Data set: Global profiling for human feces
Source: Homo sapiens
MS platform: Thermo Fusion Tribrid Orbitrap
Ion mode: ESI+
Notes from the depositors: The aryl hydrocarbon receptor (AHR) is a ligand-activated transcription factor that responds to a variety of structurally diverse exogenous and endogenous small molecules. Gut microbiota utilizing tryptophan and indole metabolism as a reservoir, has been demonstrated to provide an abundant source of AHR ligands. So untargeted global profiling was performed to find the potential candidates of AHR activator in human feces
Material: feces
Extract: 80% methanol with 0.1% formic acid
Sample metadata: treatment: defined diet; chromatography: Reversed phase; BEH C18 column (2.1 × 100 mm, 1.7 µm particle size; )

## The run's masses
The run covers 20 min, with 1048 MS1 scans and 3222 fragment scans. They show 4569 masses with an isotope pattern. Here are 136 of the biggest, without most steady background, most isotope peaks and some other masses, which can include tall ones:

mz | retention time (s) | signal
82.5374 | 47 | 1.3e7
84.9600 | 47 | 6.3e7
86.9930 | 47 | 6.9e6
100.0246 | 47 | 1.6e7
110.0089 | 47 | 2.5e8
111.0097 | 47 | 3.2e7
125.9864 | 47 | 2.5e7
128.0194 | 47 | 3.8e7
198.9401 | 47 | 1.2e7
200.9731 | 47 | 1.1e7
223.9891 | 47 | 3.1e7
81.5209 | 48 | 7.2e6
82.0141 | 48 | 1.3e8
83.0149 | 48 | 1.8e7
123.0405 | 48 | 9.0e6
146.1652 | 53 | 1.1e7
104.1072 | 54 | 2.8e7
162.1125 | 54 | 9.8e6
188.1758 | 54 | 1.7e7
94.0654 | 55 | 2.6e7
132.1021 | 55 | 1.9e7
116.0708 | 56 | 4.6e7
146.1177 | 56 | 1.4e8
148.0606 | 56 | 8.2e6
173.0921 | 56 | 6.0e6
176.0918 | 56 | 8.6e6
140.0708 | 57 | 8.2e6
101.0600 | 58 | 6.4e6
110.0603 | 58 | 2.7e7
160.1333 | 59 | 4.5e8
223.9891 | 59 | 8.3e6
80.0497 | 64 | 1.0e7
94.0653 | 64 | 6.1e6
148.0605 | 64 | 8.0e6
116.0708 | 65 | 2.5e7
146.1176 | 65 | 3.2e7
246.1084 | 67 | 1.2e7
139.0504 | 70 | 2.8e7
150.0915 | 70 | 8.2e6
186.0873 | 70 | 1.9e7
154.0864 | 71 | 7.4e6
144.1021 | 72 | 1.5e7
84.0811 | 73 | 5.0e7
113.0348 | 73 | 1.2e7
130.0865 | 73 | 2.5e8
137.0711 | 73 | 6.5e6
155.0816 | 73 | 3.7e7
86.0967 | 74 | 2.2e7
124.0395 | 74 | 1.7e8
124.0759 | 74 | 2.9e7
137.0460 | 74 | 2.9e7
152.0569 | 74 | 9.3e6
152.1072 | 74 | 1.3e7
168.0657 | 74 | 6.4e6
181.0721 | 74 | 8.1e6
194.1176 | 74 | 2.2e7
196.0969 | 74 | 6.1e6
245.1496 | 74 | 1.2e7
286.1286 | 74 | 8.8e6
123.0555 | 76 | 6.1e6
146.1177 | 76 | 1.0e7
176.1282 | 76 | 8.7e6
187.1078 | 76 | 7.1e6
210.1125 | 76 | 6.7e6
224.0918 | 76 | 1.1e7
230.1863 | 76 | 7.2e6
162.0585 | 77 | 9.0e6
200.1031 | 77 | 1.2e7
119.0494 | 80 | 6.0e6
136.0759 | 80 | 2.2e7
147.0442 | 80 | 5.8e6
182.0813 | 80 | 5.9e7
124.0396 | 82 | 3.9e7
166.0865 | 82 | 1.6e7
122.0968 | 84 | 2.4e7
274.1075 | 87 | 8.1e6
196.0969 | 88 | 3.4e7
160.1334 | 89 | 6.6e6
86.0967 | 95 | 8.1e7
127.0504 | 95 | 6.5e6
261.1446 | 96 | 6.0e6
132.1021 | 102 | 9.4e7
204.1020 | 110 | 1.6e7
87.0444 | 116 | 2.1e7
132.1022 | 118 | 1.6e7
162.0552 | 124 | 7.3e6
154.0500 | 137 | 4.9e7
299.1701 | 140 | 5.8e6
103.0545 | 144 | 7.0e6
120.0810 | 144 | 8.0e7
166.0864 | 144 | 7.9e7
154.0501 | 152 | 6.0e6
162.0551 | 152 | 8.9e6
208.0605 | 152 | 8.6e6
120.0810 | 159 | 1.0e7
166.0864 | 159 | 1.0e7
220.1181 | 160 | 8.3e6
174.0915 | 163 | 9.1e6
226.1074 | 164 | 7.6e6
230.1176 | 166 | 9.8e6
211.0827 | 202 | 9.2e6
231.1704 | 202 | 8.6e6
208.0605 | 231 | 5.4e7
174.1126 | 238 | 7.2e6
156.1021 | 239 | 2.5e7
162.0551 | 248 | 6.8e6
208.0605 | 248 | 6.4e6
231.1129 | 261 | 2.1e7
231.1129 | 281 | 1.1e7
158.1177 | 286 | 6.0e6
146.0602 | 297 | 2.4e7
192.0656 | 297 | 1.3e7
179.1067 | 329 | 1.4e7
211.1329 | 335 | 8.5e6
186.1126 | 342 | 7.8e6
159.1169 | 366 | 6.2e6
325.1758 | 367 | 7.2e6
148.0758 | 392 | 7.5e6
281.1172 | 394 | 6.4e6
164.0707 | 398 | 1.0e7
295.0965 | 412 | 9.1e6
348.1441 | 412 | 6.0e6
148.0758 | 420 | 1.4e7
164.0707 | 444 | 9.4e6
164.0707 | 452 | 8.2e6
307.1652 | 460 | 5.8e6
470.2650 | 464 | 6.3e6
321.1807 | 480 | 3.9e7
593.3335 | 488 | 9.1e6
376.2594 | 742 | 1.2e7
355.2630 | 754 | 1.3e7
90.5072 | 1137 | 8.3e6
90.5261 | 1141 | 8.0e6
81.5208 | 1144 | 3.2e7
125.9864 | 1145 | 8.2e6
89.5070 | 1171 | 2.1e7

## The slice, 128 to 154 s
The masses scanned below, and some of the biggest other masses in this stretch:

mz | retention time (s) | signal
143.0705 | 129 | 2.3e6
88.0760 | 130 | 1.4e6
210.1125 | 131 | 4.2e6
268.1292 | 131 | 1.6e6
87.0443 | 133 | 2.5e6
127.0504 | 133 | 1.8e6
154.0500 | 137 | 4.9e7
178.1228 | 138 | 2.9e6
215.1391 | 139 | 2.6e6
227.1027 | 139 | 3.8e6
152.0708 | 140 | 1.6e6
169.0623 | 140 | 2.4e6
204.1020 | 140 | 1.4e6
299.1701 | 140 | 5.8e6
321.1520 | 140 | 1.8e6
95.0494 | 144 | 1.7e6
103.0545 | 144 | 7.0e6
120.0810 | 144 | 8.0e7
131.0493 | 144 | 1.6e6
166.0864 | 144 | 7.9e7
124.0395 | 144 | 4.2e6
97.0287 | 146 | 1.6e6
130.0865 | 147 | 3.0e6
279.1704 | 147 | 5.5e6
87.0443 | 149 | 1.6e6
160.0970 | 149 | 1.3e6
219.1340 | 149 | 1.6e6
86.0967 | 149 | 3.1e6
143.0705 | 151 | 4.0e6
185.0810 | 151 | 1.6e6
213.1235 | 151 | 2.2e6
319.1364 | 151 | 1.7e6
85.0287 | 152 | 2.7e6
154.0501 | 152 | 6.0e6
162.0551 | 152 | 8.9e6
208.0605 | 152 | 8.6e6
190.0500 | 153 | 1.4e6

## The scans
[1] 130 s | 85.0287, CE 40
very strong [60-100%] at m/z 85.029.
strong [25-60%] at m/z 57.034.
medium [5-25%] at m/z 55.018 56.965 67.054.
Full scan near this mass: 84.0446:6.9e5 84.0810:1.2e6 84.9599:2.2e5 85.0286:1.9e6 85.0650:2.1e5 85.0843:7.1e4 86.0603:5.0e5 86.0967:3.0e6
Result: Composition C4H5O2+; not identified further.
Peak formulas, by exact mass:
  85.029 = C4H5O2+ (precursor)
  57.034 = C3H5O+ (CO lost)
  55.018 = C3H3O+ (CH2O lost)

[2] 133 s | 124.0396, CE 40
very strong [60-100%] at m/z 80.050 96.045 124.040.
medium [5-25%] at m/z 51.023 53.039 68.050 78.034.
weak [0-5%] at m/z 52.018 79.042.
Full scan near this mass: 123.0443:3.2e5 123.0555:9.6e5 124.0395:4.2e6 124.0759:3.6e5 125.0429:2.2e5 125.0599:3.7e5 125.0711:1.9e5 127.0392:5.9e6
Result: [M+H]+, C6H5NO2, n1cccc(C(=O)O)c1, nicotinic acid [level 2] The isomer Isonicotinic acid (O=C(O)c1ccncc1) fits about as well.
Peak formulas, by exact mass:
  124.040 = C6H6NO2+ (precursor)
  96.045 = C5H6NO+ (CO lost)
  80.050 = C5H6N+ (CO2 lost)
  78.034 = C5H4N+ (CH2O2 lost)
  68.050 = C4H6N+ (C2O2 lost)
  53.039 = C4H5+ (C2HNO2 lost)
  52.018 = C3H2N+ (C3H4O2 lost)

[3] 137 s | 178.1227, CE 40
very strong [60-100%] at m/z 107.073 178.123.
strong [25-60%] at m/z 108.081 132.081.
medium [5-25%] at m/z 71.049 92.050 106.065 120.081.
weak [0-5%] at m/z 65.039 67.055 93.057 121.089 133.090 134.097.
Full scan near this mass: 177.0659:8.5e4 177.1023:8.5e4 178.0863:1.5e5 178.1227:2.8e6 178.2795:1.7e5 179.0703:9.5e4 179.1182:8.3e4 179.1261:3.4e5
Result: Composition C11H16NO+; not identified further. Class: Pyridines and derivatives.
Peak formulas, by exact mass:
  178.123 = C11H16NO+ (precursor)
  132.081 = C9H10N+ (C2H6O lost)
  120.081 = C8H10N+ (C3H6O lost)
  108.081 = C7H10N+ (C4H6O lost)
  107.073 = C7H9N+•
  106.065 = C7H8N+ (C4H8O lost)
  92.050 = C6H6N+ (C5H10O lost)
  71.049 = C4H7O+

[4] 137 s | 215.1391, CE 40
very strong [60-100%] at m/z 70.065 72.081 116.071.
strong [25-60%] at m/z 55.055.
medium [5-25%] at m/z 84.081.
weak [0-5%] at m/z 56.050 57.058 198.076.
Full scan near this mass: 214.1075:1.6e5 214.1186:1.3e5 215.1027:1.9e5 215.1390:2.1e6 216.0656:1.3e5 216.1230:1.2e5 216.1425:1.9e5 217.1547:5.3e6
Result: Tentative: Valylproline (C10H18N2O3, [M+H]+), CC(C)C(N)C(=O)N1CCCC1C(=O)O, or a close isomer.
Peak formulas, by exact mass:
  116.071 = C5H10NO2+ (C5H9NO lost)
  84.081 = C5H10N+
  72.081 = C4H10N+
  70.065 = C4H8N+
  55.055 = C4H7+

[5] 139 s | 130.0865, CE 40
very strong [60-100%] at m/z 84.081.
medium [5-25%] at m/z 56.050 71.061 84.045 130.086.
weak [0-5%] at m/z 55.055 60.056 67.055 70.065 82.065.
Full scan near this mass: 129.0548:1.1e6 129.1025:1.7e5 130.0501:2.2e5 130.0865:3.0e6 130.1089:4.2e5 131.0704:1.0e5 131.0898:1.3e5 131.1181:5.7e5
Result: Likely formula C6H11NO2 ([M+H]+, ion C6H12NO2+).
Peak formulas, by exact mass:
  130.086 = C6H12NO2+ (precursor)
  84.081 = C5H10N+ (CH2O2 lost)
  84.045 = C4H6NO+ (C2H6O lost)
  56.050 = C3H6N+ (C3H6O2 lost)
Candidates for C6H11NO2 [M+H]+, with the chance of each:
  Pipecolic acid, O=C(O)C1CCCCN1 38%
  cycloleucine, NC1(C(=O)O)CCCC1 4%
  N-Methyl-L-proline, CN1CCCC1C(=O)O 4%
  other 54%

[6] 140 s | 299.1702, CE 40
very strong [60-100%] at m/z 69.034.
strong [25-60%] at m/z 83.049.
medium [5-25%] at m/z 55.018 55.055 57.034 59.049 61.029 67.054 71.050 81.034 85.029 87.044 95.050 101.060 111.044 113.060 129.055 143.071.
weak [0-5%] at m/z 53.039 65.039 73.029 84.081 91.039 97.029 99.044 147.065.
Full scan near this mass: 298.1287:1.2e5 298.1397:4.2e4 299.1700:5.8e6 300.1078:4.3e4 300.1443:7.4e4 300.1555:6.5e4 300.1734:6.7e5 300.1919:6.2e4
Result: Best ion formula, uncertain: C12H27O8+.
Peak formulas, by exact mass:
  143.071 = C7H11O3+
  129.055 = C6H9O3+
  113.060 = C6H9O2+
  111.044 = C6H7O2+
  101.060 = C5H9O2+
  99.044 = C5H7O2+
  95.050 = C6H7O+
  87.044 = C4H7O2+
  85.029 = C4H5O2+
  83.049 = C5H7O+
  81.034 = C5H5O+
  71.050 = C4H7O+
  69.034 = C4H5O+
  67.054 = C5H7+
  61.029 = C2H5O2+
  59.049 = C3H7O+
  57.034 = C3H5O+
  55.055 = C4H7+
  55.018 = C3H3O+
  53.039 = C4H5+

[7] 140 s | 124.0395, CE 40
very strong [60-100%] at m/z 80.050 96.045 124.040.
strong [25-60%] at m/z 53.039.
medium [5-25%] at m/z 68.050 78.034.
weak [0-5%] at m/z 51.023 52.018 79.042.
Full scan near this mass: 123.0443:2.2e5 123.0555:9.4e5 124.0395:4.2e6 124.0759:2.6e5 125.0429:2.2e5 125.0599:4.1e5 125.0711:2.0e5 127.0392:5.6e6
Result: nicotinic acid, C6H5NO2, [M+H]+, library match (level 2). SMILES C(=O)(O)c1cccnc1 Alternative with the same formula: Isonicotinic acid (O=C(O)c1ccncc1).
Peak formulas, by exact mass:
  124.040 = C6H6NO2+ (precursor)
  96.045 = C5H6NO+ (CO lost)
  80.050 = C5H6N+ (CO2 lost)
  78.034 = C5H4N+ (CH2O2 lost)
  68.050 = C4H6N+ (C2O2 lost)
  53.039 = C4H5+ (C2HNO2 lost)
  52.018 = C3H2N+ (C3H4O2 lost)

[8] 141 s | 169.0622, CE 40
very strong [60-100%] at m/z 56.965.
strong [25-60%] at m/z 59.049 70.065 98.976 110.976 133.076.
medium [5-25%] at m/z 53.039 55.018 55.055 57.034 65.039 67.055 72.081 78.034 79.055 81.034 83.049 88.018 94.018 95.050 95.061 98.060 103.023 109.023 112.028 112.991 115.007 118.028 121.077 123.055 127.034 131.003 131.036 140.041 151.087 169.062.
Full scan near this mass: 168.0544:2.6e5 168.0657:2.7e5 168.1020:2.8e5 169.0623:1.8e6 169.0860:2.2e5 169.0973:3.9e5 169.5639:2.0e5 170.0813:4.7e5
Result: Likely multiply charged ion. This ion alone may not settle the call.

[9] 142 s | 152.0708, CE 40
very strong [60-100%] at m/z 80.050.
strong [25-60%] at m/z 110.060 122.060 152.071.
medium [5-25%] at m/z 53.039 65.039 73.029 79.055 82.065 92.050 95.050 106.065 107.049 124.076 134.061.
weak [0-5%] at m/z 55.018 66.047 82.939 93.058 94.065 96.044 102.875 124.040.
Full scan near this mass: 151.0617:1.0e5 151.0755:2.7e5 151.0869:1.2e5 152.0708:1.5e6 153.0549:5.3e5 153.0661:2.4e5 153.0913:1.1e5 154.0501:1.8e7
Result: Composition C8H10NO2+; not identified further.
Peak formulas, by exact mass:
  152.071 = C8H10NO2+ (precursor)
  134.061 = C8H8NO+ (H2O lost)
  124.076 = C7H10NO+ (CO lost)
  122.060 = C7H8NO+ (CH2O lost)
  110.060 = C6H8NO+ (C2H2O lost)
  107.049 = C7H7O+ (CH3NO lost)
  106.065 = C7H8N+ (CH2O2 lost)
  95.050 = C6H7O+ (C2H3NO lost)
  94.065 = C6H8N+ (C2H2O2 lost)
  92.050 = C6H6N+ (C2H4O2 lost)
  82.065 = C5H8N+ (C3H2O2 lost)
  80.050 = C5H6N+ (C3H4O2 lost)
  79.055 = C6H7+ (C2H3NO2 lost)
  73.029 = C3H5O2+ (C5H5N lost)
  65.039 = C5H5+ (C3H5NO2 lost)
  55.018 = C3H3O+ (C5H7NO lost)
  53.039 = C4H5+ (C4H5NO2 lost)
Candidates for C8H11NO3 [M+H-H2O]+, with the chance of each:
  1-(2-hydroxyethyl)-5-(hydroxymethyl)pyrrole-2-carbaldehyde, O=Cc1ccc(CO)n1CCO 18%
  O=C(O)CCn1cccc1CO (in silico) 5%
  O=C(O)CCN1C2C=CC(O)C21 3%
  other 74%

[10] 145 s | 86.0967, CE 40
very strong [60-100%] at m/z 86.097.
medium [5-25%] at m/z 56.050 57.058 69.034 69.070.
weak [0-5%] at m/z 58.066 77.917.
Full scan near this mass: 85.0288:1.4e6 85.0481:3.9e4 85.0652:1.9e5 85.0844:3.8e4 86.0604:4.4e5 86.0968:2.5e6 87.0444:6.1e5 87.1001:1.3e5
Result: Composition C5H12N+; not identified further.
Peak formulas, by exact mass:
  86.097 = C5H12N+ (precursor)
  69.070 = C5H9+ (NH3 lost)
  58.066 = C3H8N+ (C2H4 lost)
  56.050 = C3H6N+ (C2H6 lost)

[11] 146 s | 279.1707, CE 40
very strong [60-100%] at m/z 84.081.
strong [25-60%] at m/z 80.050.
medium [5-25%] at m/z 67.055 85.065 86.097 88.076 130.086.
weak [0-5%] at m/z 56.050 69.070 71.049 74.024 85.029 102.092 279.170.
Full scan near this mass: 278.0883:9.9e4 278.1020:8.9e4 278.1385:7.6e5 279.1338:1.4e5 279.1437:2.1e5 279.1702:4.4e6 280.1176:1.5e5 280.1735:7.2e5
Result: Likely formula C15H23N2O3 ([M]+, ion C15H23N2O3+). Class: Carboxylic acids and derivatives.
Peak formulas, by exact mass:
  279.170 = C15H23N2O3+ (precursor)
  130.086 = C6H12NO2+
  88.076 = C4H10NO+
  86.097 = C5H12N+
  85.065 = C5H9O+
  84.081 = C5H10N+
  80.050 = C5H6N+
  71.049 = C4H7O+
  67.055 = C5H7+
Candidates for C15H23N2O3 [M]+, with the chance of each:
  CCCC(=O)NC(CCCC[n+]1ccccc1)C(=O)O (in silico) 21%
  other 79%

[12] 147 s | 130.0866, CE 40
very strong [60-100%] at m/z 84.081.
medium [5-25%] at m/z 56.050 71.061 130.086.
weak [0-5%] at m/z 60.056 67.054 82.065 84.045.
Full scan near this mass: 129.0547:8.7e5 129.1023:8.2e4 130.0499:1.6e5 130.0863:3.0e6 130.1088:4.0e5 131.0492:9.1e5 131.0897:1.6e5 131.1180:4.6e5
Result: Composition C6H12NO2+; not identified further.
Peak formulas, by exact mass:
  130.086 = C6H12NO2+ (precursor)
  84.081 = C5H10N+ (CH2O2 lost)
  56.050 = C3H6N+ (C3H6O2 lost)

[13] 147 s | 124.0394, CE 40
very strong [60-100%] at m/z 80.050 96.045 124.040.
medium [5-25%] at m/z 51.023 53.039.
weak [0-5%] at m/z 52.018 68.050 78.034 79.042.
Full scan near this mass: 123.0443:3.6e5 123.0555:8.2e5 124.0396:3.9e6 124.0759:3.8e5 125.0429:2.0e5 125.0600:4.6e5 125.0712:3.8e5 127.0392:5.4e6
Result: Neutral formula C6H5NO2 ([M+H]+); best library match nicotinic acid, SMILES O=C(O)c1cccnc1. Could also be Isonicotinic acid (O=C(O)c1ccncc1).
Peak formulas, by exact mass:
  124.040 = C6H6NO2+ (precursor)
  96.045 = C5H6NO+ (CO lost)
  80.050 = C5H6N+ (CO2 lost)
  78.034 = C5H4N+ (CH2O2 lost)
  68.050 = C4H6N+ (C2O2 lost)
  53.039 = C4H5+ (C2HNO2 lost)
  52.018 = C3H2N+ (C3H4O2 lost)

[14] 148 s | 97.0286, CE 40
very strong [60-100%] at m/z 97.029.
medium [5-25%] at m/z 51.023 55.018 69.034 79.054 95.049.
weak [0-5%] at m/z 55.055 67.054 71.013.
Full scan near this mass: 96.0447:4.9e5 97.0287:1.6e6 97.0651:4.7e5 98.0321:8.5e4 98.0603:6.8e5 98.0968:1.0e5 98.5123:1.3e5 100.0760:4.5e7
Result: Likely formula C5H4O2 ([M+H]+, ion C5H5O2+).
Peak formulas, by exact mass:
  97.029 = C5H5O2+ (precursor)
  71.013 = C3H3O2+ (C2H2 lost)
  69.034 = C4H5O+ (CO lost)
  55.018 = C3H3O+ (C2H2O lost)
  51.023 = C4H3+ (CH2O2 lost)
Candidates for C5H4O2 [M+H]+, with the chance of each:
  4-Pyrone, O=c1ccocc1 26%
  2,5-dioxabicyclo[4.1.0]hepta-1(6),3-diene, C1=COC2=C(C2)O1 5%
  other 69%

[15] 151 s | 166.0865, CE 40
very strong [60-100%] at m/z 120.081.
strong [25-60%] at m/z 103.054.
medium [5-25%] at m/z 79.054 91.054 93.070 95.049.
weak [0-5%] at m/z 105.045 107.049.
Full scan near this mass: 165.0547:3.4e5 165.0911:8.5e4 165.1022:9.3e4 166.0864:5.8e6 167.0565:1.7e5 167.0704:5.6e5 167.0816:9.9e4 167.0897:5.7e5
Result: Putatively Phenylalanine (C9H11NO2, [M+H]+): NC(Cc1ccccc1)C(=O)O Isomers are not excluded.
Peak formulas, by exact mass:
  120.081 = C8H10N+ phenylalanine immonium
  107.049 = C7H7O+ (C2H5NO lost)
  103.054 = C8H7+ (CH5NO2 lost)
  95.049 = C6H7O+ (C3H5NO lost)
  93.070 = C7H9+ (C2H3NO2 lost)
  91.054 = C7H7+ benzyl/tropylium
  79.054 = C6H7+ (C3H5NO2 lost)

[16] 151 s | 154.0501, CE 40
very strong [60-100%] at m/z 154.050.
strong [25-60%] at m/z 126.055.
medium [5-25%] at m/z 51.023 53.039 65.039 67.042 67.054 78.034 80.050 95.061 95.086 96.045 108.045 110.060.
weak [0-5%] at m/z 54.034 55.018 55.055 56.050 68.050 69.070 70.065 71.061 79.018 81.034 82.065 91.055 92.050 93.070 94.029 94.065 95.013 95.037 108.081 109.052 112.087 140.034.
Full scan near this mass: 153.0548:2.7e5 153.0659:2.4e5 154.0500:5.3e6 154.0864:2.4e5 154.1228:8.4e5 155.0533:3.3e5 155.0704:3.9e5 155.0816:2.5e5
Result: [M+H]+ of 1-Methyl-6-oxo-1,6-dihydropyridine-3-carboxylic acid (C7H7NO3); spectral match. Cn1cc(C(=O)O)ccc1=O.
Peak formulas, by exact mass:
  154.050 = C7H8NO3+ (precursor)
  140.034 = C6H6NO3+ (CH2 lost)
  126.055 = C6H8NO2+ (CO lost)
  110.060 = C6H8NO+ (CO2 lost)
  108.045 = C6H6NO+ (CH2O2 lost)
  96.045 = C5H6NO+ (C2H2O2 lost)
  95.013 = C5H3O2+ (C2H5NO lost)
  94.029 = C5H4NO+ (C2H4O2 lost)
  92.050 = C6H6N+ (CH2O3 lost)
  82.065 = C5H8N+ (C2O3 lost)
  80.050 = C5H6N+ (C2H2O3 lost)
  78.034 = C5H4N+ (C2H4O3 lost)
  65.039 = C5H5+ (C2H3NO3 lost)
  55.055 = C4H7+ (C3HNO3 lost)
  54.034 = C3H4N+
  53.039 = C4H5+
  51.023 = C4H3+

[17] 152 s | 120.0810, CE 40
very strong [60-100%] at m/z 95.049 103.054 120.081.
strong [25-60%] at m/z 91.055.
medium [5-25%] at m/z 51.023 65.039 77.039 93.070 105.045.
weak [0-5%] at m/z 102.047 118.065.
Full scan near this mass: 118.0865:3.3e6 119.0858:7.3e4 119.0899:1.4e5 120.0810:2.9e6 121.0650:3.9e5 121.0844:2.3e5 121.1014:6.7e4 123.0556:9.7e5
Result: Elutes with scan 15, whose fragments include this mass, so it may be a piece broken off in the ion source. From this scan alone: Composition C8H10N+; not identified further. May be an in-source fragment.
Peak formulas, by exact mass:
  120.081 = C8H10N+ (precursor)
  103.054 = C8H7+ (NH3 lost)
  93.070 = C7H9+ (HCN lost)
  91.055 = C7H7+ (CH3N lost)
  77.039 = C6H5+ (C2H5N lost)
  65.039 = C5H5+ (C3H5N lost)
  51.023 = C4H3+ (C4H7N lost)

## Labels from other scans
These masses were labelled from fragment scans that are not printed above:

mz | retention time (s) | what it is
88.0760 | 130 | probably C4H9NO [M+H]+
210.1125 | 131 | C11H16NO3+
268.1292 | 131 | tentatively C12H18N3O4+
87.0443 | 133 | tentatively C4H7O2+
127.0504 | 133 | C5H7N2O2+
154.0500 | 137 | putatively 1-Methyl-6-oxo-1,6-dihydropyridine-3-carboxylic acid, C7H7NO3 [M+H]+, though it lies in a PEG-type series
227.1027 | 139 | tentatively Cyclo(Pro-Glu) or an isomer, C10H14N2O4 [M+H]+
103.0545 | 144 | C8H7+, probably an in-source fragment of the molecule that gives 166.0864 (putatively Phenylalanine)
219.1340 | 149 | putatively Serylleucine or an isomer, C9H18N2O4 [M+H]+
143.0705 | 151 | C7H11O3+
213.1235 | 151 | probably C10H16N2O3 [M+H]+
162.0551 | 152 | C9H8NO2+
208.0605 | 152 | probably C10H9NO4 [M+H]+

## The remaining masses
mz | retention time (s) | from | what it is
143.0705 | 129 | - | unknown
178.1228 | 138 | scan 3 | C11H16NO+
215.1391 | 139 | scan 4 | tentatively Valylproline or an isomer, C10H18N2O3 [M+H]+
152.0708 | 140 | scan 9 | C8H10NO2+
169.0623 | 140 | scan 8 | probably a multiply charged ion
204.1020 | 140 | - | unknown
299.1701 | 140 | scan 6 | tentatively C12H27O8+
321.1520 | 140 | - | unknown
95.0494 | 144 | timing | probably an in-source fragment of the molecule that gives 166.0864 (putatively Phenylalanine)
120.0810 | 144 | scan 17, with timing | C8H10N+, probably an in-source fragment of the molecule that gives 166.0864 (putatively Phenylalanine)
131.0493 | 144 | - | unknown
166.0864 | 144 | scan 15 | putatively Phenylalanine, C9H11NO2 [M+H]+
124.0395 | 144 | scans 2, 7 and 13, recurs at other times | putatively nicotinic acid or an isomer, C6H5NO2 [M+H]+ (perhaps background, or a peak's tail)
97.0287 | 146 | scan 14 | probably C5H4O2 [M+H]+
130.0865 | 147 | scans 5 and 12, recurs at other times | probably C6H11NO2 [M+H]+ (perhaps background, or a peak's tail)
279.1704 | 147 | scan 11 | probably C15H23N2O3 [M]+
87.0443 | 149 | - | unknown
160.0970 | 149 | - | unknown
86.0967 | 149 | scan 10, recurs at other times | C5H12N+ (perhaps background, or a peak's tail)
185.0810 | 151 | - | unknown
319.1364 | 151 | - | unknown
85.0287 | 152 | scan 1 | C4H5O2+
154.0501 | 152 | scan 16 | putatively 1-Methyl-6-oxo-1,6-dihydropyridine-3-carboxylic acid, C7H7NO3 [M+H]+, though it lies in a PEG-type series
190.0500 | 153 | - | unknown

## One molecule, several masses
- At 144 s, 4 masses probably come from one molecule, putatively Phenylalanine (C9H11NO2): 166.0864 [M+H]+, 95.0494 fragment, 103.0545 fragment and 120.0810 fragment.